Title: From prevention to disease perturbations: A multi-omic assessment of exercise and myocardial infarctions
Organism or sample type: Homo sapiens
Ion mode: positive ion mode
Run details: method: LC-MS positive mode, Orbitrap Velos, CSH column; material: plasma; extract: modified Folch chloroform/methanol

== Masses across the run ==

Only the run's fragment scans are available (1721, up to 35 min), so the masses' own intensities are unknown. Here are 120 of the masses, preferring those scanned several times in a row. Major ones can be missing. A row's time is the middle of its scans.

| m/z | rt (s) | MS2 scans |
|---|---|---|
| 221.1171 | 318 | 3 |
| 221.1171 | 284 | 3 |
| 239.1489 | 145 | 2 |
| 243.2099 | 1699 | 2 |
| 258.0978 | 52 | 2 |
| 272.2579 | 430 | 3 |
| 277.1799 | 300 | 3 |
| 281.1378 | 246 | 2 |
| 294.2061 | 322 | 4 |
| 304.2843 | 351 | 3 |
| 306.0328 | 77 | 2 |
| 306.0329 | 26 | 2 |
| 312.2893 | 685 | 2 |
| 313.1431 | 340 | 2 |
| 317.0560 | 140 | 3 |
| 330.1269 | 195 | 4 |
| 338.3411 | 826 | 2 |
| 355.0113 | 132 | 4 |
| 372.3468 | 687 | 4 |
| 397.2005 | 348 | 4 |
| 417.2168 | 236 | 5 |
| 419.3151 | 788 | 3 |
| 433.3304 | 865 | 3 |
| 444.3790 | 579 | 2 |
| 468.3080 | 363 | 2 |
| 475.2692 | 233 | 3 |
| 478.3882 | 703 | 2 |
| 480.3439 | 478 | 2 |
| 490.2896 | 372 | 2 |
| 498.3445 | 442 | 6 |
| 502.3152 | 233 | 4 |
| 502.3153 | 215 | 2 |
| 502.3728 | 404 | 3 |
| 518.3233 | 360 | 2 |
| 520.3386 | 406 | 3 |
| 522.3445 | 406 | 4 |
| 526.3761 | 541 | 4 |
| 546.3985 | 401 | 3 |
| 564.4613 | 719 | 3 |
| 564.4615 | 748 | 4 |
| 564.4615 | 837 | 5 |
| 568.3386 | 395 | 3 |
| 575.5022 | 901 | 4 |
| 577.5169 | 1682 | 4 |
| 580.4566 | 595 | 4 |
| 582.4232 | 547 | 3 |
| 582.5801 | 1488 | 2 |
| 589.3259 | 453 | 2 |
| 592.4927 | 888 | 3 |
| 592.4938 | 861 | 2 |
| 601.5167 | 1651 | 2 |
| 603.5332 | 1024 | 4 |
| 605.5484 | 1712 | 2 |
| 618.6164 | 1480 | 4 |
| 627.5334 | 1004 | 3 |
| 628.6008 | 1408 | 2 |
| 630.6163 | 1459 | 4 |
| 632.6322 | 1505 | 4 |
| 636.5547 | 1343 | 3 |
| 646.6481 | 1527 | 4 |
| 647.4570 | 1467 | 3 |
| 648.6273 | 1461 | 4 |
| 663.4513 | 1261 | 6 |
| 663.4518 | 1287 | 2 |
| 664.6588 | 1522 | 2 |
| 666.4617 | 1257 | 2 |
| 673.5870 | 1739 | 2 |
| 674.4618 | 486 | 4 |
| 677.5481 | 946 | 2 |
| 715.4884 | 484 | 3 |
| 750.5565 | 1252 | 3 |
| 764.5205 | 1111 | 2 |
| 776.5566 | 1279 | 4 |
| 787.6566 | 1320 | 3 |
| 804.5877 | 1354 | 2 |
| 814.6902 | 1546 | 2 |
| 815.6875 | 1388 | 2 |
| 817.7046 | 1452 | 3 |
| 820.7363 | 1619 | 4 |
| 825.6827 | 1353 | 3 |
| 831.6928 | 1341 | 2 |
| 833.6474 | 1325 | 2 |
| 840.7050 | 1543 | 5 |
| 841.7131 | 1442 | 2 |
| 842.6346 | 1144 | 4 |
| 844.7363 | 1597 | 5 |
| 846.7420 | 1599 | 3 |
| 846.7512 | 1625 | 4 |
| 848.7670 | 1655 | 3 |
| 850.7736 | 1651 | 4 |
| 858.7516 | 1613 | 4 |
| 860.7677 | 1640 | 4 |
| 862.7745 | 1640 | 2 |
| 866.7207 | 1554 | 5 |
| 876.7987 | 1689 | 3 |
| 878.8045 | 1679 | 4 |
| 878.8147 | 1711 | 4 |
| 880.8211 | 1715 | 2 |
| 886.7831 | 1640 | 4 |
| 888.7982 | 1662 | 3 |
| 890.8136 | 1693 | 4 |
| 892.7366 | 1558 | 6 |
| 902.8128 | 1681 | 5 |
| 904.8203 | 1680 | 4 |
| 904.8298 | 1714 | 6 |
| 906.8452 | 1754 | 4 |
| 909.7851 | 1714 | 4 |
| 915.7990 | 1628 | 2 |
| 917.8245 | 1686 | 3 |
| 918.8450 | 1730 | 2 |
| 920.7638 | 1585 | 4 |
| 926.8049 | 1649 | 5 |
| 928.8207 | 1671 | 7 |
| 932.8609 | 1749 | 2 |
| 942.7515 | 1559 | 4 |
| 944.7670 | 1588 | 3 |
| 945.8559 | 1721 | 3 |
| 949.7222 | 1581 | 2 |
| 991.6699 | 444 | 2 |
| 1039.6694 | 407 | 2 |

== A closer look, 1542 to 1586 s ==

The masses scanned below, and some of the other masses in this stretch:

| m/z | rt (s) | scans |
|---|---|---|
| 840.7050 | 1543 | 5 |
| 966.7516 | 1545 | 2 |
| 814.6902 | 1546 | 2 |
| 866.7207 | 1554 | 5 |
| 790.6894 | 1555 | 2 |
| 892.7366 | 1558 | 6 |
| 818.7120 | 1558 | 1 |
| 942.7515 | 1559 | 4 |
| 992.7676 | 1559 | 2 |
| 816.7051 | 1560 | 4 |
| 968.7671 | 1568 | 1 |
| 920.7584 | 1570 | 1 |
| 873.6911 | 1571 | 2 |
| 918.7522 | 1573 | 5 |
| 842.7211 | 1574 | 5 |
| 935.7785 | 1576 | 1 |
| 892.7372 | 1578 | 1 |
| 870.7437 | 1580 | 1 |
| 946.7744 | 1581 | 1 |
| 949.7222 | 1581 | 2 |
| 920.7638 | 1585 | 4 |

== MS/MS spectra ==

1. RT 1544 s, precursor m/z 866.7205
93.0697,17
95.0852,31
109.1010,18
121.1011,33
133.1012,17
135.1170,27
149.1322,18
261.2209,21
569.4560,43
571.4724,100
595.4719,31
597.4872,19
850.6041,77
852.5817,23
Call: Level 3: TG 52:7 | C55H92O6 | [M+NH4]+. Sum composition; the individual chains are not resolved.
Annotated peaks: 93.0697 C7H9+; 95.0852 C7H11+; 109.1010 C8H13+; 121.1011 C9H13+; 133.1012 C10H13+; 135.1170 C10H15+; 149.1322 C11H17+; 261.2209 C18H29O+; 569.4560 C37H61O4+; 571.4724 C37H63O4+; 595.4719 C39H63O4+; 597.4872 C39H65O4+

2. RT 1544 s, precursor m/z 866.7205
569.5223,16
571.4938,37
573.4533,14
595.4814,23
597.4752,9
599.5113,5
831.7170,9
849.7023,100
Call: The ion is C55H96NO6+.

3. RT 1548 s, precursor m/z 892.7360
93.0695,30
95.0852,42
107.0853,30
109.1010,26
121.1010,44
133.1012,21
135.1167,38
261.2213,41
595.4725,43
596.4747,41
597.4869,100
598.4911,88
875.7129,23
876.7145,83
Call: Level 3: TG 54:8 | C57H94O6 | [M+NH4]+.
Annotated peaks: 93.0695 C7H9+; 95.0852 C7H11+; 107.0853 C8H11+; 109.1010 C8H13+; 121.1010 C9H13+; 133.1012 C10H13+; 135.1167 C10H15+; 261.2213 C18H29O+; 595.4725 C39H63O4+; 597.4869 C39H65O4+; 875.7129 C57H95O6+ (NH3 lost)

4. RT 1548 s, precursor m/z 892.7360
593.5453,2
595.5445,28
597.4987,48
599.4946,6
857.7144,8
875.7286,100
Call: Ion formula probably C57H98NO6+. This scan alone may not settle the call.

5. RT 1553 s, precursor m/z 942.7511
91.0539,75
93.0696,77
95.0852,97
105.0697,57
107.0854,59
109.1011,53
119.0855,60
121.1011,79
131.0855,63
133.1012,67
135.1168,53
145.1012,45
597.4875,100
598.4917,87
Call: triacylglycerol; TG 58:11; C61H96O6; [M+NH4]+.
Annotated peaks: 91.0539 C7H7+; 93.0696 C7H9+; 95.0852 C7H11+; 105.0697 C8H9+; 107.0854 C8H11+; 109.1011 C8H13+; 119.0855 C9H11+; 121.1011 C9H13+; 131.0855 C10H11+; 133.1012 C10H13+; 135.1168 C10H15+; 145.1012 C11H13+; 597.4875 C39H65O4+

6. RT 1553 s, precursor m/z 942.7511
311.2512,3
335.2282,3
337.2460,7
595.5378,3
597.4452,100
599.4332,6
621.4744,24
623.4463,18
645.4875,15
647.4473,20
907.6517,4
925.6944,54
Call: Ion formula probably C61H100NO6+. Some main peaks are unassigned, so the spectrum may be mixed.

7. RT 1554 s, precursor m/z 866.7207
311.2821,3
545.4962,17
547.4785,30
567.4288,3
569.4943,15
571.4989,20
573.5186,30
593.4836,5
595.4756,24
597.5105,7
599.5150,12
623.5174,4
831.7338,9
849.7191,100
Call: The ion is C55H96NO6+. Estimated probability 0.98. Class: Glycerolipids. This scan alone may not settle the call.
Annotated peaks: 545.4962 C39H63N+•; 569.4943 C38H65O3+; 597.5105 C36H69O6+; 849.7191 C55H95NO5+•

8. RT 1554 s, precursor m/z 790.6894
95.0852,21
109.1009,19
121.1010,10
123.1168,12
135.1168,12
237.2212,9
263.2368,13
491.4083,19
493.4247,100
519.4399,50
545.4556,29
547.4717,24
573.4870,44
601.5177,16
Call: [M+NH4]+ of TG 46:3, C49H88O6 (rule-based lipid annotation).
Annotated peaks: 95.0852 C7H11+; 109.1009 C8H13+; 121.1010 C9H13+; 123.1168 C9H15+; 135.1168 C10H15+; 237.2212 C16H29O+; 263.2368 C18H31O+; 491.4083 C31H55O4+; 493.4247 C31H57O4+; 519.4399 C33H59O4+; 545.4556 C35H61O4+; 547.4717 C35H63O4+; 573.4870 C37H65O4+; 601.5177 C39H69O4+

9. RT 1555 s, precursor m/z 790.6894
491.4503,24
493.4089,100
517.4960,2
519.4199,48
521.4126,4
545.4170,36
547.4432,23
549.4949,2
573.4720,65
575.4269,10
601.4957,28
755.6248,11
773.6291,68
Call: The ion is C49H92NO6+. This scan alone may not settle the call. Some main peaks are unassigned, so the spectrum may be mixed.

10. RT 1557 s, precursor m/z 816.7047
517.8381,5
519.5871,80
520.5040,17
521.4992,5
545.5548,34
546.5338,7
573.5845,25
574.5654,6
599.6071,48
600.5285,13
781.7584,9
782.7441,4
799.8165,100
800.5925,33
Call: The ion is C51H94NO6+. This scan alone may not settle the call.

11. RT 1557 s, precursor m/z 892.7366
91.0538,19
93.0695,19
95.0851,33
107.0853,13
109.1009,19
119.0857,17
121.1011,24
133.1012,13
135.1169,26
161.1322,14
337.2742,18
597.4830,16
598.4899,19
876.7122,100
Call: The ion is C57H98NO6+. Estimated probability 0.98. Class: Glycerolipids.
Annotated peaks: 91.0538 C7H7+; 93.0695 C7H9+; 95.0851 C7H11+; 107.0853 C8H11+; 109.1009 C8H13+; 119.0857 C9H11+; 121.1011 C9H13+; 133.1012 C10H13+; 135.1169 C10H15+; 161.1322 C12H17+; 337.2742 C21H37O3+

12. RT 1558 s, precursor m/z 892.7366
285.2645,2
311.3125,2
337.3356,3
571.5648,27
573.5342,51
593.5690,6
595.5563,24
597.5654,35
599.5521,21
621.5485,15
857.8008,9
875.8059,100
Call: Ion formula probably C57H98NO6+. This scan alone may not settle the call.

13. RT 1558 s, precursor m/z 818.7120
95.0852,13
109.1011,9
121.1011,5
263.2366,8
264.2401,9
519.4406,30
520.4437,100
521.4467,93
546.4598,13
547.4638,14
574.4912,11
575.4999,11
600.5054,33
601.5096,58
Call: The ion is C51H94NO6+. The selected precursor is its M+2 isotope peak.

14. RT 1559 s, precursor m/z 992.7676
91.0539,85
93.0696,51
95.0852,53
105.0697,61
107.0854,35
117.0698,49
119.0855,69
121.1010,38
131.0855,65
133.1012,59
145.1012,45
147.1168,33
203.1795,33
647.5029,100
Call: triacylglycerol; TG 62:14; C65H98O6; [M+NH4]+.
Annotated peaks: 91.0539 C7H7+; 93.0696 C7H9+; 95.0852 C7H11+; 105.0697 C8H9+; 107.0854 C8H11+; 117.0698 C9H9+; 119.0855 C9H11+; 121.1010 C9H13+; 131.0855 C10H11+; 133.1012 C10H13+; 145.1012 C11H13+; 147.1168 C11H15+; 203.1795 C15H23+; 647.5029 C43H67O4+

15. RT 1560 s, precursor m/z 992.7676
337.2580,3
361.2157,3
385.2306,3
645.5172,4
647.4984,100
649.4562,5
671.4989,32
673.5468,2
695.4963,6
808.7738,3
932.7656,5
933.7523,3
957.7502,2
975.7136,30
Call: [M+NH4]+ of TG 62:14, C65H98O6 (rule-based lipid annotation).

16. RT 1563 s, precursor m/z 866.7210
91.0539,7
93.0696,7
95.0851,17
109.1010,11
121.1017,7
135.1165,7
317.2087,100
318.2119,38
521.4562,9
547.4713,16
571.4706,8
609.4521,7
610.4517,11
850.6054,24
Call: The ion is C55H96NO6+.

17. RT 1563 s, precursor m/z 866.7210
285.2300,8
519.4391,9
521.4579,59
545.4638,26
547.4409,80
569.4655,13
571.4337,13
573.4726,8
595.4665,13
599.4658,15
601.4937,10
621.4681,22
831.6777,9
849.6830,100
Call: Ion formula probably C55H96NO6+.

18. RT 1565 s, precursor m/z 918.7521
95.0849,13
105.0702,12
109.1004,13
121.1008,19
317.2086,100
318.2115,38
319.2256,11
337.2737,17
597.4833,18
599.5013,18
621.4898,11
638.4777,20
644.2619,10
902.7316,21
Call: Ion formula probably C59H100NO6+.

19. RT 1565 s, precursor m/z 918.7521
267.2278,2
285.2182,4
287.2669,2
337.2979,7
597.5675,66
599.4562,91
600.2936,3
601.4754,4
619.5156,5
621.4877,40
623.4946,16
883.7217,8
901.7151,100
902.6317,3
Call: Ion formula probably C59H100NO6+. Estimated probability 0.85. Class: Glycerolipids.
Annotated peaks: 599.4562 C37H61NO5+•; 621.4877 C41H65O4+

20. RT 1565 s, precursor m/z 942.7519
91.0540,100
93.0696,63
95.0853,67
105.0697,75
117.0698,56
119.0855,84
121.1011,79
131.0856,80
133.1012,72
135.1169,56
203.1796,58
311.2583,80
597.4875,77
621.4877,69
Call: [M+NH4]+ of TG 58:11, C61H96O6 (rule-based lipid annotation).
Annotated peaks: 91.0540 C7H7+; 93.0696 C7H9+; 95.0853 C7H11+; 105.0697 C8H9+; 117.0698 C9H9+; 119.0855 C9H11+; 121.1011 C9H13+; 131.0856 C10H11+; 133.1012 C10H13+; 135.1169 C10H15+; 203.1796 C15H23+; 311.2583 C19H35O3+; 597.4875 C39H65O4+; 621.4877 C41H65O4+

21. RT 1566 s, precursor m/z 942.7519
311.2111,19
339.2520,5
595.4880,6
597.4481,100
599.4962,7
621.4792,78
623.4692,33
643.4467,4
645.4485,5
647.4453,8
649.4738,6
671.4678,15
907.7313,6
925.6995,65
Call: Ion formula probably C61H100NO6+. This scan alone may not settle the call.

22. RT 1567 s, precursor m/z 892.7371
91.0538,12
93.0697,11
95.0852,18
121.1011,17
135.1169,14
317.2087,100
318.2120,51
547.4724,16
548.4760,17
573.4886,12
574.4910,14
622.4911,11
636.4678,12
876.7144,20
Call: Ion formula probably C57H98NO6+. This scan alone may not settle the call.

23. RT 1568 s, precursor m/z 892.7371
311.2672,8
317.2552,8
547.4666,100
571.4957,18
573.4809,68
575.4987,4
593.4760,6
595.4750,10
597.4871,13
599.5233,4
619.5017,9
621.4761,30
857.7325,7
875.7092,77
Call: The ion is C57H98NO6+.

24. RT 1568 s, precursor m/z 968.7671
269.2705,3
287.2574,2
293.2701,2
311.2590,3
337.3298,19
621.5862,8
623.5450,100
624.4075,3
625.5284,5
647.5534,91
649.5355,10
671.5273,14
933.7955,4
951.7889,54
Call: The ion is C63H102NO6+. Estimated probability 0.97. Class: Glycerolipids. This scan alone may not settle the call.
Annotated peaks: 647.5534 C48H71+; 649.5355 C47H69O+

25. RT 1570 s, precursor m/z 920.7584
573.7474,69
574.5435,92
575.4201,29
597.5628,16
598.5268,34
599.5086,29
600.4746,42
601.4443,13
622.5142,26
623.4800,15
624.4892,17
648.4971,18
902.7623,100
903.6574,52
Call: Ion formula probably C59H100NO6+. The selected precursor is its M+2 isotope peak.

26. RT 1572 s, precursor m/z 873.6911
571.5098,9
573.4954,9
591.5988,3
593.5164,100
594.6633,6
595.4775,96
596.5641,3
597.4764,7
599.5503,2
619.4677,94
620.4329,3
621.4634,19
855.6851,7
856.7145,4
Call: C55H94NaO6+; most likely C55H94O6 as [M+Na]+. No structure assigned. Estimated probability 0.91. Class: Glycerolipids. This scan alone may not settle the call.
Annotated peaks: 571.5098 C38H67O3+; 593.5164 C37H69O5+; 619.4677 C39H64NaO4+; 855.6851 C55H92NaO5+ (H2O lost)

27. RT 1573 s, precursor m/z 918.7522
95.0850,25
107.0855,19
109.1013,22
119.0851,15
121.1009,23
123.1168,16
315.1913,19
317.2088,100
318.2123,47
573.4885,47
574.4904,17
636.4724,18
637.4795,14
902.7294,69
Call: The ion is C59H100NO6+.

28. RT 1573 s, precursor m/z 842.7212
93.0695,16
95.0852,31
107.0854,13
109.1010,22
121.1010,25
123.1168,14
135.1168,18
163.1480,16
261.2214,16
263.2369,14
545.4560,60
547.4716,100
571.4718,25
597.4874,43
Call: Lipid: TG 50:5 (C53H92O6, [M+NH4]+).
Annotated peaks: 93.0695 C7H9+; 95.0852 C7H11+; 107.0854 C8H11+; 109.1010 C8H13+; 121.1010 C9H13+; 123.1168 C9H15+; 135.1168 C10H15+; 163.1480 C12H19+; 261.2214 C18H29O+; 263.2369 C18H31O+; 545.4560 C35H61O4+; 547.4716 C35H63O4+; 571.4718 C37H63O4+; 597.4874 C39H65O4+

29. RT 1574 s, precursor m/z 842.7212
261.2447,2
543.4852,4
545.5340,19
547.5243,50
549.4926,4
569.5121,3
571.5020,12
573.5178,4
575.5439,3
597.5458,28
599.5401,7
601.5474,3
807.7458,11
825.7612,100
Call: Ion formula probably C53H96NO6+. Some main peaks are unassigned, so the spectrum may be mixed.

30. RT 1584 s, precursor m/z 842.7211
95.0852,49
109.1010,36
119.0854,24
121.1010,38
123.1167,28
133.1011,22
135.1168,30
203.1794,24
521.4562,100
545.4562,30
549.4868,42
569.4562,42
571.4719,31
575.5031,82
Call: triacylglycerol; TG 50:5; C53H92O6; [M+NH4]+.
Annotated peaks: 95.0852 C7H11+; 109.1010 C8H13+; 119.0854 C9H11+; 121.1010 C9H13+; 123.1167 C9H15+; 133.1011 C10H13+; 135.1168 C10H15+; 203.1794 C15H23+; 521.4562 C33H61O4+; 545.4562 C35H61O4+; 549.4868 C35H65O4+; 569.4562 C37H61O4+; 571.4719 C37H63O4+; 575.5031 C37H67O4+

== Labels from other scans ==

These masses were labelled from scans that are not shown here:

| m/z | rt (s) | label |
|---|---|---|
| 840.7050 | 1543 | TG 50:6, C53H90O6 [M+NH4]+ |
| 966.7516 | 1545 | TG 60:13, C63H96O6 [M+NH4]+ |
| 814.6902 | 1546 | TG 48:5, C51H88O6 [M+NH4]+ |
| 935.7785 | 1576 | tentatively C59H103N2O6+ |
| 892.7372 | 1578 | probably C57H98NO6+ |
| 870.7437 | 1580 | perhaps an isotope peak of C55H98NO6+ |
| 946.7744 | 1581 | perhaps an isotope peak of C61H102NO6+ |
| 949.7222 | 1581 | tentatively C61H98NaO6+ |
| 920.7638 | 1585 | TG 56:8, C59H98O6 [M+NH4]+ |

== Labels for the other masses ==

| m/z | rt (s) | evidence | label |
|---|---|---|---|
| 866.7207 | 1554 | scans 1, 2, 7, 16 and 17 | TG 52:7, C55H92O6 [M+NH4]+ |
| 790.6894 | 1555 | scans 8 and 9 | TG 46:3, C49H88O6 [M+NH4]+ |
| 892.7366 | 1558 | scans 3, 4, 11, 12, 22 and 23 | TG 54:8, C57H94O6 [M+NH4]+ |
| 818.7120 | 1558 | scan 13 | perhaps an isotope peak of C51H94NO6+ |
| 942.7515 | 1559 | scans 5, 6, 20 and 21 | TG 58:11, C61H96O6 [M+NH4]+ |
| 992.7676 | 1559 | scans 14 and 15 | TG 62:14, C65H98O6 [M+NH4]+ |
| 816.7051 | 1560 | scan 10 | probably C51H94NO6+ |
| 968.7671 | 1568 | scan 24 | probably C63H102NO6+ |
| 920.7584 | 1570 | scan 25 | perhaps an isotope peak of C59H100NO6+ |
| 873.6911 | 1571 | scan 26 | probably C55H94O6 [M+Na]+ |
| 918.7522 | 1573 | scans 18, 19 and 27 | tentatively C59H100NO6+ |
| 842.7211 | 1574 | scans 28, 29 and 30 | TG 50:5, C53H92O6 [M+NH4]+ |